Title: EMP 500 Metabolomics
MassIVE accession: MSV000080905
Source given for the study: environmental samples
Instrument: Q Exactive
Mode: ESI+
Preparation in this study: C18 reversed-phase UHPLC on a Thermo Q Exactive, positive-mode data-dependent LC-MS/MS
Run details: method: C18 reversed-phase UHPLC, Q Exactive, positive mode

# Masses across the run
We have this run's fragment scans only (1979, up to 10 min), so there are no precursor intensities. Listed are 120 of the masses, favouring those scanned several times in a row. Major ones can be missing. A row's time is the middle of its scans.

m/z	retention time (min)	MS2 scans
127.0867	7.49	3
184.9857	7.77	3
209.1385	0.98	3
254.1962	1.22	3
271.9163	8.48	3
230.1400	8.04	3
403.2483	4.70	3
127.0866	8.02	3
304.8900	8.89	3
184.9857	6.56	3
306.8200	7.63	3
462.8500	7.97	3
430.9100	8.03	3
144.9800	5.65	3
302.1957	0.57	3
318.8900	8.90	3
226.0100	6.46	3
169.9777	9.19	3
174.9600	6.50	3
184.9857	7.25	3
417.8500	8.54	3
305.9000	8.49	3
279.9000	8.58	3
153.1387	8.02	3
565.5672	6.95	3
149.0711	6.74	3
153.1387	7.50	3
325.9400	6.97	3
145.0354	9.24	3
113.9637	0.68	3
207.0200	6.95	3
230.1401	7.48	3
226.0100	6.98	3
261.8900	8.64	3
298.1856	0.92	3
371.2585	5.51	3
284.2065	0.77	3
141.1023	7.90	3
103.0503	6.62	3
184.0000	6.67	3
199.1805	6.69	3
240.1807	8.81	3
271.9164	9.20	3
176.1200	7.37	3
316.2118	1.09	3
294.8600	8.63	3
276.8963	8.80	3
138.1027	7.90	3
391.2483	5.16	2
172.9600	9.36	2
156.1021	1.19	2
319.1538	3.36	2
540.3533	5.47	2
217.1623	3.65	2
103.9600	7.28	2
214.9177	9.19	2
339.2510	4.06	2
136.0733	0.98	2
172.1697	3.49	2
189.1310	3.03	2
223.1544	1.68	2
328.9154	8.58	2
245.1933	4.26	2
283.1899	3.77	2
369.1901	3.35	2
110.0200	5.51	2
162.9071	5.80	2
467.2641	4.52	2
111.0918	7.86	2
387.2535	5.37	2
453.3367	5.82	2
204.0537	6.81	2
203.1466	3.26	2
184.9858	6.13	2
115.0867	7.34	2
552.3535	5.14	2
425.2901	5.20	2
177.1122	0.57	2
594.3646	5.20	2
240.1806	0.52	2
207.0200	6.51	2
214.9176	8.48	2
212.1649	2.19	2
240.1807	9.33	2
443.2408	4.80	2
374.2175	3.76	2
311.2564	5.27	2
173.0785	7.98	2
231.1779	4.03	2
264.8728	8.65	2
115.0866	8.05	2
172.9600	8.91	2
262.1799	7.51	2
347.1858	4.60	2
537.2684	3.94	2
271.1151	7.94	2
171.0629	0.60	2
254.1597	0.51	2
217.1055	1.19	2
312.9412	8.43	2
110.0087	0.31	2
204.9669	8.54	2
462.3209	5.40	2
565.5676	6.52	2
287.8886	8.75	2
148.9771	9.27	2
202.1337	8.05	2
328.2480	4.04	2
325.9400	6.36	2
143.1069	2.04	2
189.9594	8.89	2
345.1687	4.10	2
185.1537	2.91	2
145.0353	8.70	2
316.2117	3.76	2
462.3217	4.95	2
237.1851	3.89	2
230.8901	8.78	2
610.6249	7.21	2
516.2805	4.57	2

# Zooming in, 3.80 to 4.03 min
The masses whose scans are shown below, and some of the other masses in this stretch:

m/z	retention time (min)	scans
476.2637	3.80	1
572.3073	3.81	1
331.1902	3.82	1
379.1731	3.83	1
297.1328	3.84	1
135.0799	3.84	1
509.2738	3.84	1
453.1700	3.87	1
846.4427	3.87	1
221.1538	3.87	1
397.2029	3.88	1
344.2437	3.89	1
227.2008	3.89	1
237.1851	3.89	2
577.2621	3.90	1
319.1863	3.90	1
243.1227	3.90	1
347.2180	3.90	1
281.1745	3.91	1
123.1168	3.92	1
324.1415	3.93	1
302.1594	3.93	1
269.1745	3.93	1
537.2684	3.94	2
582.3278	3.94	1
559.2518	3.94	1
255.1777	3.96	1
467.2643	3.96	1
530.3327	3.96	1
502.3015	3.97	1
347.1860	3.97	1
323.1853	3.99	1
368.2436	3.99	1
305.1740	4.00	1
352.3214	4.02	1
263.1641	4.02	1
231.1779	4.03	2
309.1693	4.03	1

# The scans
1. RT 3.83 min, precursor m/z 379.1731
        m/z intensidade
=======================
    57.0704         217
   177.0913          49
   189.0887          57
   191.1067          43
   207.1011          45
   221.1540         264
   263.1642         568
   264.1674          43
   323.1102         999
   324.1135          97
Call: Neutral losses: C4H8 to 323.1102. Small ions: 57.0704 C4H9+.

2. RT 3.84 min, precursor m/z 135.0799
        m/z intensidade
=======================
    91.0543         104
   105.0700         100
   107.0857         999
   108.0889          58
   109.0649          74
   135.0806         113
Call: C9H11O+; most likely C9H10O as [M+H]+. No structure assigned. Likely class: Benzene and substituted derivatives.
Possible structures for C9H10O [M+H]+ (probability):
  3,4-Dimethylbenzaldehyde, Cc1ccc(C=O)cc1C (0.15)
  2,4-Dimethylbenzaldehyde, Cc1ccc(C=O)c(C)c1 (0.07)
  3,5-Dimethylbenzaldehyde, Cc1cc(C)cc(C=O)c1 (0.04)
  none of these (0.74)
Annotated peaks:
  135.0806: C9H11O+ precursor
  109.0649: C7H9O+ (C2H2 lost)
  107.0857: C8H11+ (CO lost)
  105.0700: C8H9+ (CH2O lost)
  91.0543: C7H7+ (C2H4O lost)

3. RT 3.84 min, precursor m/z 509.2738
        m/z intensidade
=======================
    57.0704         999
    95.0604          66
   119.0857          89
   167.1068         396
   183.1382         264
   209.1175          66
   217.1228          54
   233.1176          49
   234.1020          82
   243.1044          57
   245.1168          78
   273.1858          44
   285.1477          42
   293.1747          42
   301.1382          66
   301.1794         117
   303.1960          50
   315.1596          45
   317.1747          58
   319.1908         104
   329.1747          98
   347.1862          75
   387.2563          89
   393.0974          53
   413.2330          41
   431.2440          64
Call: Small ions: 119.0857 C9H11+, 95.0604 C5H7N2+, 57.0704 C4H9+.

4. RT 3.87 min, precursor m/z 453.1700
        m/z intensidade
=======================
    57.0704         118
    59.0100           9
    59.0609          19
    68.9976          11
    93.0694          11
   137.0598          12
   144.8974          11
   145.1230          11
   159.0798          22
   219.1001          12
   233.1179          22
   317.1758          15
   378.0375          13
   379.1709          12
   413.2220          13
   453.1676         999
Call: Neutral losses: C2H2O3 to 379.1709. Small ions: 145.1230 C8H17O2+, 93.0694 C7H9+, 59.0609 C2H7N2+, 57.0704 C4H9+.

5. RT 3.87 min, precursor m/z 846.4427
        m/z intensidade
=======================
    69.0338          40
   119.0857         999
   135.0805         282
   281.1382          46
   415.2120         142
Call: Ion formula probably C48H64NO12+. This ion alone may not settle the call.
Annotated peaks:
  415.2120: C24H31O6+
  281.1382: C15H21O5+
  135.0805: C9H11O+
  119.0857: C9H11+
  69.0338: C4H5O+

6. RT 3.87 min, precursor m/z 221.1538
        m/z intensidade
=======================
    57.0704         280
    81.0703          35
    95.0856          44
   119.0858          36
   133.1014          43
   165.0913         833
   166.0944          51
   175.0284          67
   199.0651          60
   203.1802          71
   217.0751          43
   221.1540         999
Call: C14H21O2+; most likely C14H20O2 as [M+H]+. No structure assigned.
Possible structures for C14H20O2 [M+H]+ (probability):
  2,6-Di-tert-butyl-1,4-benzoquinone, CC(C)(C)C1=CC(=O)C=C(C(C)(C)C)C1=O (0.16)
  1-(3-tert-butyl-4-hydroxy-5-methylphenyl)propan-2-one, CC(=O)Cc1cc(C)c(O)c(C(C)(C)C)c1 (0.07)
  CC(C)(C)C1=CC(=O)C(C(C)(C)C)=CC1=O (0.04)
  2,2,5,7,8-Pentamethyl-6-chromanol, Cc1c(C)c2c(c(C)c1O)CCC(C)(C)O2 (0.04)
  none of these (0.69)
Annotated peaks:
  221.1540: C14H21O2+ precursor
  165.0913: C10H13O2+ (C4H8 lost)
  133.1014: C10H13+ (C4H8O2 lost)
  119.0858: C9H11+ (C5H10O2 lost)
  95.0856: C7H11+ (C7H10O2 lost)
  81.0703: C6H9+ (C8H12O2 lost)
  57.0704: C4H9+ (C10H12O2 lost)

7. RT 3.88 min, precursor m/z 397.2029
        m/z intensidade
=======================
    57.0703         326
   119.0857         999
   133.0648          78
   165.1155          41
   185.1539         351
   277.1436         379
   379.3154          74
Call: The ion is C24H29O5+. This scan alone may not settle the call.
Possible structures for C24H30O6 [M+H-H2O]+ (probability):
  Dimethyldibenzylidene sorbitol, Cc1ccc(C2OC3COC(c4ccc(C)c(C)c4)OC3C(C(O)CO)O2)cc1C (0.17)
  Cc1ccc(C)c(C2OC3COC(c4cc(C)ccc4C)OC3C(C(O)CO)O2)c1 (0.06)
  none of these (0.77)
Annotated peaks:
  277.1436: C16H21O4+ (C8H8O lost)
  185.1539: C11H21O2+
  133.0648: C9H9O+
  119.0857: C9H11+
  57.0703: C4H9+

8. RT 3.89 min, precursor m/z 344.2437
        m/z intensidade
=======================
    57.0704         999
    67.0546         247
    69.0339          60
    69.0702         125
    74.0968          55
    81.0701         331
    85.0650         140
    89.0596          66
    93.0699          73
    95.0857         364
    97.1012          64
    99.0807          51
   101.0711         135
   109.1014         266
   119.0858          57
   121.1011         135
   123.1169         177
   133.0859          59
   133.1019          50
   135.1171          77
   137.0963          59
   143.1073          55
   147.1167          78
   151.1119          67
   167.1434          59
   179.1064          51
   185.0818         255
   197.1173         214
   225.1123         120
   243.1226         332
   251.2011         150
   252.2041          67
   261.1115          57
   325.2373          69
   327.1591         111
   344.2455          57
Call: Ion formula probably C18H34NO5+.
Annotated peaks:
  344.2455: C18H34NO5+ precursor
  251.2011: C16H27O2+ (C2H7NO3 lost)
  243.1226: C12H19O5+ (C6H15N lost)
  197.1173: C11H17O3+ (C7H17NO2 lost)
  185.0818: C9H13O4+ (C9H21NO lost)
  179.1064: C11H15O2+
  167.1434: C11H19O+ (C7H15NO4 lost)
  151.1119: C10H15O+ (C8H19NO4 lost)
  147.1167: C11H15+
  143.1073: C8H15O2+
  137.0963: C9H13O+
  135.1171: C10H15+
  133.1019: C10H13+
  123.1169: C9H15+
  121.1011: C9H13+
  119.0858: C9H11+
  109.1014: C8H13+
  99.0807: C6H11O+
  97.1012: C7H13+
  95.0857: C7H11+
  93.0699: C7H9+
  85.0650: C5H9O+
  81.0701: C6H9+
  74.0968: C4H12N+
  69.0702: C5H9+
  69.0339: C4H5O+
  67.0546: C5H7+
  57.0704: C4H9+

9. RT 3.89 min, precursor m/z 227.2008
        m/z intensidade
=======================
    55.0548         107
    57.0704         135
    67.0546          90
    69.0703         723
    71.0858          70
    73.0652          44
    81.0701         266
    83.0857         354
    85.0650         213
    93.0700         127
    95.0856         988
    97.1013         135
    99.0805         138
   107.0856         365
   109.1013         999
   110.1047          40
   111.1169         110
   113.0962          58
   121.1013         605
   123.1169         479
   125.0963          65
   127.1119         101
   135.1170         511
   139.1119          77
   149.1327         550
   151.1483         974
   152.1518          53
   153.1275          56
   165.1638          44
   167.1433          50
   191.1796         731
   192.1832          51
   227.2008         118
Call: C14H27O2+; most likely C14H26O2 as [M+H]+. No structure assigned.
Annotated peaks:
  227.2008: C14H27O2+ precursor
  191.1796: C14H23+ (2 H2O lost)
  167.1433: C11H19O+ (C3H8O lost)
  165.1638: C12H21+ (C2H6O2 lost)
  153.1275: C10H17O+ (C4H10O lost)
  151.1483: C11H19+ (C3H8O2 lost)
  149.1327: C11H17+
  139.1119: C9H15O+ (C5H12O lost)
  127.1119: C8H15O+ (C6H12O lost)
  125.0963: C8H13O+ (C6H14O lost)
  123.1169: C9H15+ (C5H12O2 lost)
  121.1013: C9H13+
  113.0962: C7H13O+ (C7H14O lost)
  111.1169: C8H15+ (C6H12O2 lost)
  109.1013: C8H13+ (C6H14O2 lost)
  107.0856: C8H11+
  99.0805: C6H11O+ (C8H16O lost)
  97.1013: C7H13+ (C7H14O2 lost)
  95.0856: C7H11+ (C7H16O2 lost)
  93.0700: C7H9+
  85.0650: C5H9O+ (C9H18O lost)
  83.0857: C6H11+ (C8H16O2 lost)
  81.0701: C6H9+ (C8H18O2 lost)
  73.0652: C4H9O+ (C10H18O lost)
  71.0858: C5H11+ (C9H16O2 lost)
  69.0703: C5H9+ (C9H18O2 lost)
  67.0546: C5H7+ (C9H20O2 lost)
  57.0704: C4H9+ (C10H18O2 lost)
  55.0548: C4H7+ (C10H20O2 lost)

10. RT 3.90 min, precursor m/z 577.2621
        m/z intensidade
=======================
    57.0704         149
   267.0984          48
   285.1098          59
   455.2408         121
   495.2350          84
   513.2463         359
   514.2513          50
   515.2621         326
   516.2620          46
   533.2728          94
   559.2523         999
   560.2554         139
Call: C28H42NaO11+; most likely C28H42O11 as [M+Na]+. No structure assigned.
Annotated peaks:
  559.2523: C28H40NaO10+ (H2O lost)
  533.2728: C27H42NaO9+ (CO2 lost)
  515.2621: C27H40NaO8+ (CH2O3 lost)
  513.2463: C27H38NaO8+ (CH2O2 + H2O lost)
  285.1098: C15H18NaO4+
  267.0984: C15H16NaO3+
  57.0704: C4H9+

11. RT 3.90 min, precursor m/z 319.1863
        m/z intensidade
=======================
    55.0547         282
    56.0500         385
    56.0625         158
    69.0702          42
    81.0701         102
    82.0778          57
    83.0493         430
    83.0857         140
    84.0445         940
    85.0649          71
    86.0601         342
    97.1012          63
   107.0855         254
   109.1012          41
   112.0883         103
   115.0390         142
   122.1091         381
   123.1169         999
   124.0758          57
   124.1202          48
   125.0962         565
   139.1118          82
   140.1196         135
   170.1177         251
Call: Ion formula probably C14H27N2O6+. This ion alone may not settle the call.
Annotated peaks:
  170.1177: C9H16NO2+ (C5H11NO4 lost)
  139.1118: C9H15O+ (C5H12N2O5 lost)
  125.0962: C8H13O+ (C6H14N2O5 lost)
  124.0758: C7H10NO+ (C7H17NO5 lost)
  123.1169: C9H15+ (C5H12N2O6 lost)
  115.0390: C5H7O3+
  109.1012: C8H13+
  107.0855: C8H11+
  97.1012: C7H13+
  86.0601: C4H8NO+
  85.0649: C5H9O+
  84.0445: C4H6NO+
  83.0857: C6H11+
  83.0493: C5H7O+
  81.0701: C6H9+
  69.0702: C5H9+
  56.0500: C3H6N+
  55.0547: C4H7+

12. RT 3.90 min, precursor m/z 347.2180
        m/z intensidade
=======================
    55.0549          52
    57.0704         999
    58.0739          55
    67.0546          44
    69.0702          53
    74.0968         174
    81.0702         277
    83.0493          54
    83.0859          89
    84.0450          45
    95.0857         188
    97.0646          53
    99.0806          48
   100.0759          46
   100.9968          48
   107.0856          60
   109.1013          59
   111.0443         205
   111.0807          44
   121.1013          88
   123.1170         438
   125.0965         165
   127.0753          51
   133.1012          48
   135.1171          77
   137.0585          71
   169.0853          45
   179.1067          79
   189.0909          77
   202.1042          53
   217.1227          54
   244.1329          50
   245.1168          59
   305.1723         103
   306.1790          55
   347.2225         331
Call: C19H32NaO4+; most likely C19H32O4 as [M+Na]+. No structure assigned. This scan alone may not settle the call.
Annotated peaks:
  347.2225: C19H32NaO4+ precursor
  305.1723: C16H26NaO4+ (C3H6 lost)
  245.1168: C13H18NaO3+ (C6H14O lost)
  189.0909: C12H13O2+
  179.1067: C11H15O2+ (C8H17NaO2 lost)
  169.0853: C9H13O3+ (C10H19NaO lost)
  137.0585: C6H10NaO2+
  135.1171: C10H15+
  133.1012: C10H13+
  127.0753: C7H11O2+
  125.0965: C8H13O+
  123.1170: C9H15+
  121.1013: C9H13+
  111.0807: C7H11O+
  111.0443: C6H7O2+
  109.1013: C8H13+
  107.0856: C8H11+
  99.0806: C6H11O+
  97.0646: C6H9O+
  95.0857: C7H11+
  83.0859: C6H11+
  83.0493: C5H7O+
  81.0702: C6H9+
  69.0702: C5H9+
  67.0546: C5H7+
  57.0704: C4H9+
  55.0549: C4H7+

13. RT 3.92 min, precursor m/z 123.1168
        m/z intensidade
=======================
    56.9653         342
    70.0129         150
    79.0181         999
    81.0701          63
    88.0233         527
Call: Ion formula probably C9H15+. Much of the strong signal is not assigned to this ion.

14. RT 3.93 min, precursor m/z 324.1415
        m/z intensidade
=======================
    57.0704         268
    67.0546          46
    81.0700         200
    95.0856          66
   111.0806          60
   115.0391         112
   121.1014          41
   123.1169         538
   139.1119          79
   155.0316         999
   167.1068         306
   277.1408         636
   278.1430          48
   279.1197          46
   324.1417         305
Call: Ion formula probably C14H23NNaO6+.
Annotated peaks:
  324.1417: C14H23NNaO6+ precursor
  279.1197: C13H20NaO5+ (CH3NO lost)
  167.1068: C10H15O2+ (C4H8NNaO4 lost)
  155.0316: C5H8NaO4+ (C9H15NO2 lost)
  139.1119: C9H15O+ (C5H8NNaO5 lost)
  123.1169: C9H15+
  121.1014: C9H13+
  115.0391: C5H7O3+
  111.0806: C7H11O+
  95.0856: C7H11+
  81.0700: C6H9+
  67.0546: C5H7+
  57.0704: C4H9+

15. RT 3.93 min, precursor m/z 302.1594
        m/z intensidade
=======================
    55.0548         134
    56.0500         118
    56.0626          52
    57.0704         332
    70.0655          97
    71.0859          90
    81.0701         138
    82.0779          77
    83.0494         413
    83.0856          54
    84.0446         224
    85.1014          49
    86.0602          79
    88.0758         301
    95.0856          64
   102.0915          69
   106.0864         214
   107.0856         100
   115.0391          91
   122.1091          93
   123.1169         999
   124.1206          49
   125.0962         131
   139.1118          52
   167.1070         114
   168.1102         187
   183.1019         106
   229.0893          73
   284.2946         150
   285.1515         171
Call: The ion is C14H24NO6+.
Annotated peaks:
  183.1019: C10H15O3+ (C4H9NO3 lost)
  167.1070: C10H15O2+ (C4H9NO4 lost)
  139.1118: C9H15O+ (C5H9NO5 lost)
  125.0962: C8H13O+ (C6H11NO5 lost)
  123.1169: C9H15+ (C5H9NO6 lost)
  115.0391: C5H7O3+ (C9H17NO3 lost)
  107.0856: C8H11+ (C6H13NO6 lost)
  106.0864: C4H12NO2+ (C10H12O4 lost)
  102.0915: C5H12NO+
  95.0856: C7H11+
  88.0758: C4H10NO+
  86.0602: C4H8NO+
  85.1014: C6H13+
  84.0446: C4H6NO+
  83.0856: C6H11+
  83.0494: C5H7O+
  81.0701: C6H9+
  71.0859: C5H11+
  70.0655: C4H8N+
  57.0704: C4H9+
  56.0500: C3H6N+
  55.0548: C4H7+

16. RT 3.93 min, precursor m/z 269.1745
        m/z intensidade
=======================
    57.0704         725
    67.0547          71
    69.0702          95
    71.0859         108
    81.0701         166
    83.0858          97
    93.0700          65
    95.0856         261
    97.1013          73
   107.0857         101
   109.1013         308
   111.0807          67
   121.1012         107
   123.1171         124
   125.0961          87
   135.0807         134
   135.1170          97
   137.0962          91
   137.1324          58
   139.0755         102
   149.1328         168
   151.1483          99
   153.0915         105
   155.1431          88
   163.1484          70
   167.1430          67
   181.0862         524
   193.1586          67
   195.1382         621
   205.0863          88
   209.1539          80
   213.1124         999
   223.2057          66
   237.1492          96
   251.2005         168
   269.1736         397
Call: C15H25O4+; most likely C15H24O4 as [M+H]+. No structure assigned.
Possible structures for C15H24O4 [M+H]+ (probability):
  dimethyl 2-[(3R)-3,7-dimethyloct-6-enylidene]propanedioate, COC(=O)C(=CCC(C)CCC=C(C)C)C(=O)OC (0.04)
  dimethyl 2,2-bis(3-methylbut-2-enyl)propanedioate, COC(=O)C(CC=C(C)C)(CC=C(C)C)C(=O)OC (0.04)
  methyl 2-(2,4-ditert-butyl-5-oxofuran-2-yl)acetate, COC(=O)CC1(C(C)(C)C)C=C(C(C)(C)C)C(=O)O1 (0.04)
  none of these (0.88)
Annotated peaks:
  269.1736: C15H25O4+ precursor
  237.1492: C14H21O3+ (CH4O lost)
  213.1124: C11H17O4+ (C4H8 lost)
  209.1539: C13H21O2+ (C2H4O2 lost)
  195.1382: C12H19O2+ (C3H6O2 lost)
  193.1586: C13H21O+ (C2H4O3 lost)
  181.0862: C10H13O3+ (C5H12O lost)
  167.1430: C11H19O+ (C4H6O3 lost)
  163.1484: C12H19+ (C3H6O4 lost)
  155.1431: C10H19O+ (C5H6O3 lost)
  153.0915: C9H13O2+ (C6H12O2 lost)
  151.1483: C11H19+ (C4H6O4 lost)
  149.1328: C11H17+ (C4H8O4 lost)
  139.0755: C8H11O2+ (C7H14O2 lost)
  137.1324: C10H17+ (C5H8O4 lost)
  137.0962: C9H13O+ (C6H12O3 lost)
  135.1170: C10H15+ (C5H10O4 lost)
  135.0807: C9H11O+ (C6H14O3 lost)
  125.0961: C8H13O+ (C7H12O3 lost)
  123.1171: C9H15+ (C6H10O4 lost)
  121.1012: C9H13+ (C6H12O4 lost)
  111.0807: C7H11O+ (C8H14O3 lost)
  109.1013: C8H13+ (C7H12O4 lost)
  107.0857: C8H11+ (C7H14O4 lost)
  97.1013: C7H13+ (C8H12O4 lost)
  95.0856: C7H11+ (C8H14O4 lost)
  93.0700: C7H9+ (C8H16O4 lost)
  83.0858: C6H11+ (C9H14O4 lost)
  81.0701: C6H9+ (C9H16O4 lost)
  71.0859: C5H11+ (C10H14O4 lost)
  69.0702: C5H9+
  67.0547: C5H7+
  57.0704: C4H9+

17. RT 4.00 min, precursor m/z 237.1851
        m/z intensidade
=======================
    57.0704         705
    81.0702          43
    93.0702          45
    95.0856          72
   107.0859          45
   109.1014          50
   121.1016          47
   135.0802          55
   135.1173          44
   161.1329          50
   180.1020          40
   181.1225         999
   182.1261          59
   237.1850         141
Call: The ion is C15H25O2+.
Annotated peaks:
  237.1850: C15H25O2+ precursor
  181.1225: C11H17O2+ (C4H8 lost)
  161.1329: C12H17+ (C3H8O2 lost)
  135.1173: C10H15+ (C5H10O2 lost)
  135.0802: C9H11O+ (C6H14O lost)
  121.1016: C9H13+ (C6H12O2 lost)
  109.1014: C8H13+ (C7H12O2 lost)
  107.0859: C8H11+ (C7H14O2 lost)
  95.0856: C7H11+ (C8H14O2 lost)
  93.0702: C7H9+ (C8H16O2 lost)
  81.0702: C6H9+ (C9H16O2 lost)
  57.0704: C4H9+ (C11H16O2 lost)

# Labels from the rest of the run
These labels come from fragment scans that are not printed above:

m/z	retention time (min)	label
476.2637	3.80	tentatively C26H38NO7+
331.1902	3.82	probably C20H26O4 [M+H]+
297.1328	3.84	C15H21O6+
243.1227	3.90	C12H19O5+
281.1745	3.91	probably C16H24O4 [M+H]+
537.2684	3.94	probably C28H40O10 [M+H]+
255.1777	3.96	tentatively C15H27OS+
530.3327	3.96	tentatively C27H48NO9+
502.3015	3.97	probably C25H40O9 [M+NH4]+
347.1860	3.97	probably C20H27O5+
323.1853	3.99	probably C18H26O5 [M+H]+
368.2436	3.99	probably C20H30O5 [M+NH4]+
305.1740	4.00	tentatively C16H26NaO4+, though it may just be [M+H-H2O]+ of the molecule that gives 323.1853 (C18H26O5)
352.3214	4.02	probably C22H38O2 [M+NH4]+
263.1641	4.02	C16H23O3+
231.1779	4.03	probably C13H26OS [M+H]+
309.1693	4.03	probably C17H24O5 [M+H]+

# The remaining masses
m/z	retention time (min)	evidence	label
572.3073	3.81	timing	probably [M+NH4]+ of the molecule that gives 577.2621 (C28H42O11)
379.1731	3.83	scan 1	no label
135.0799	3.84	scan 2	probably C9H10O [M+H]+
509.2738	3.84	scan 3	no label
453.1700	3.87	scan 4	no label
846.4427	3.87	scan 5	tentatively C48H64NO12+
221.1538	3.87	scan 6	probably C14H20O2 [M+H]+
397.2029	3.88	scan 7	probably C24H29O5+
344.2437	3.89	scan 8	tentatively C18H34NO5+
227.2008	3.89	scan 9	probably C14H26O2 [M+H]+
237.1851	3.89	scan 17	C15H25O2+
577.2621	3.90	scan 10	probably C28H42O11 [M+Na]+
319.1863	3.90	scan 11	tentatively C14H27N2O6+
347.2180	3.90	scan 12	probably C19H32O4 [M+Na]+
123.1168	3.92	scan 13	tentatively C9H15+ (the spectrum may be mixed)
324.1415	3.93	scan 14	tentatively C14H23NNaO6+
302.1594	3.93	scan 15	C14H24NO6+
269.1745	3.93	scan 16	probably C15H24O4 [M+H]+
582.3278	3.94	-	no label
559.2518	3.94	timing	probably [M+Na]+ of the molecule that gives 537.2684 (C28H40O10)
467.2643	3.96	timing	probably [M+H-H2O]+ of the molecule that gives 502.3015 (C25H40O9)

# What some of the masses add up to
- At 3.90 min, 2 masses probably come from one molecule, C28H42O11: 577.2621 [M+Na]+ and 572.3073 [M+NH4]+.
- At 3.94 min, 2 masses probably come from one molecule, C28H40O10: 537.2684 [M+H]+ and 559.2518 [M+Na]+.
- At 3.97 min, 2 masses probably come from one molecule, C25H40O9: 502.3015 [M+NH4]+ and 467.2643 [M+H-H2O]+.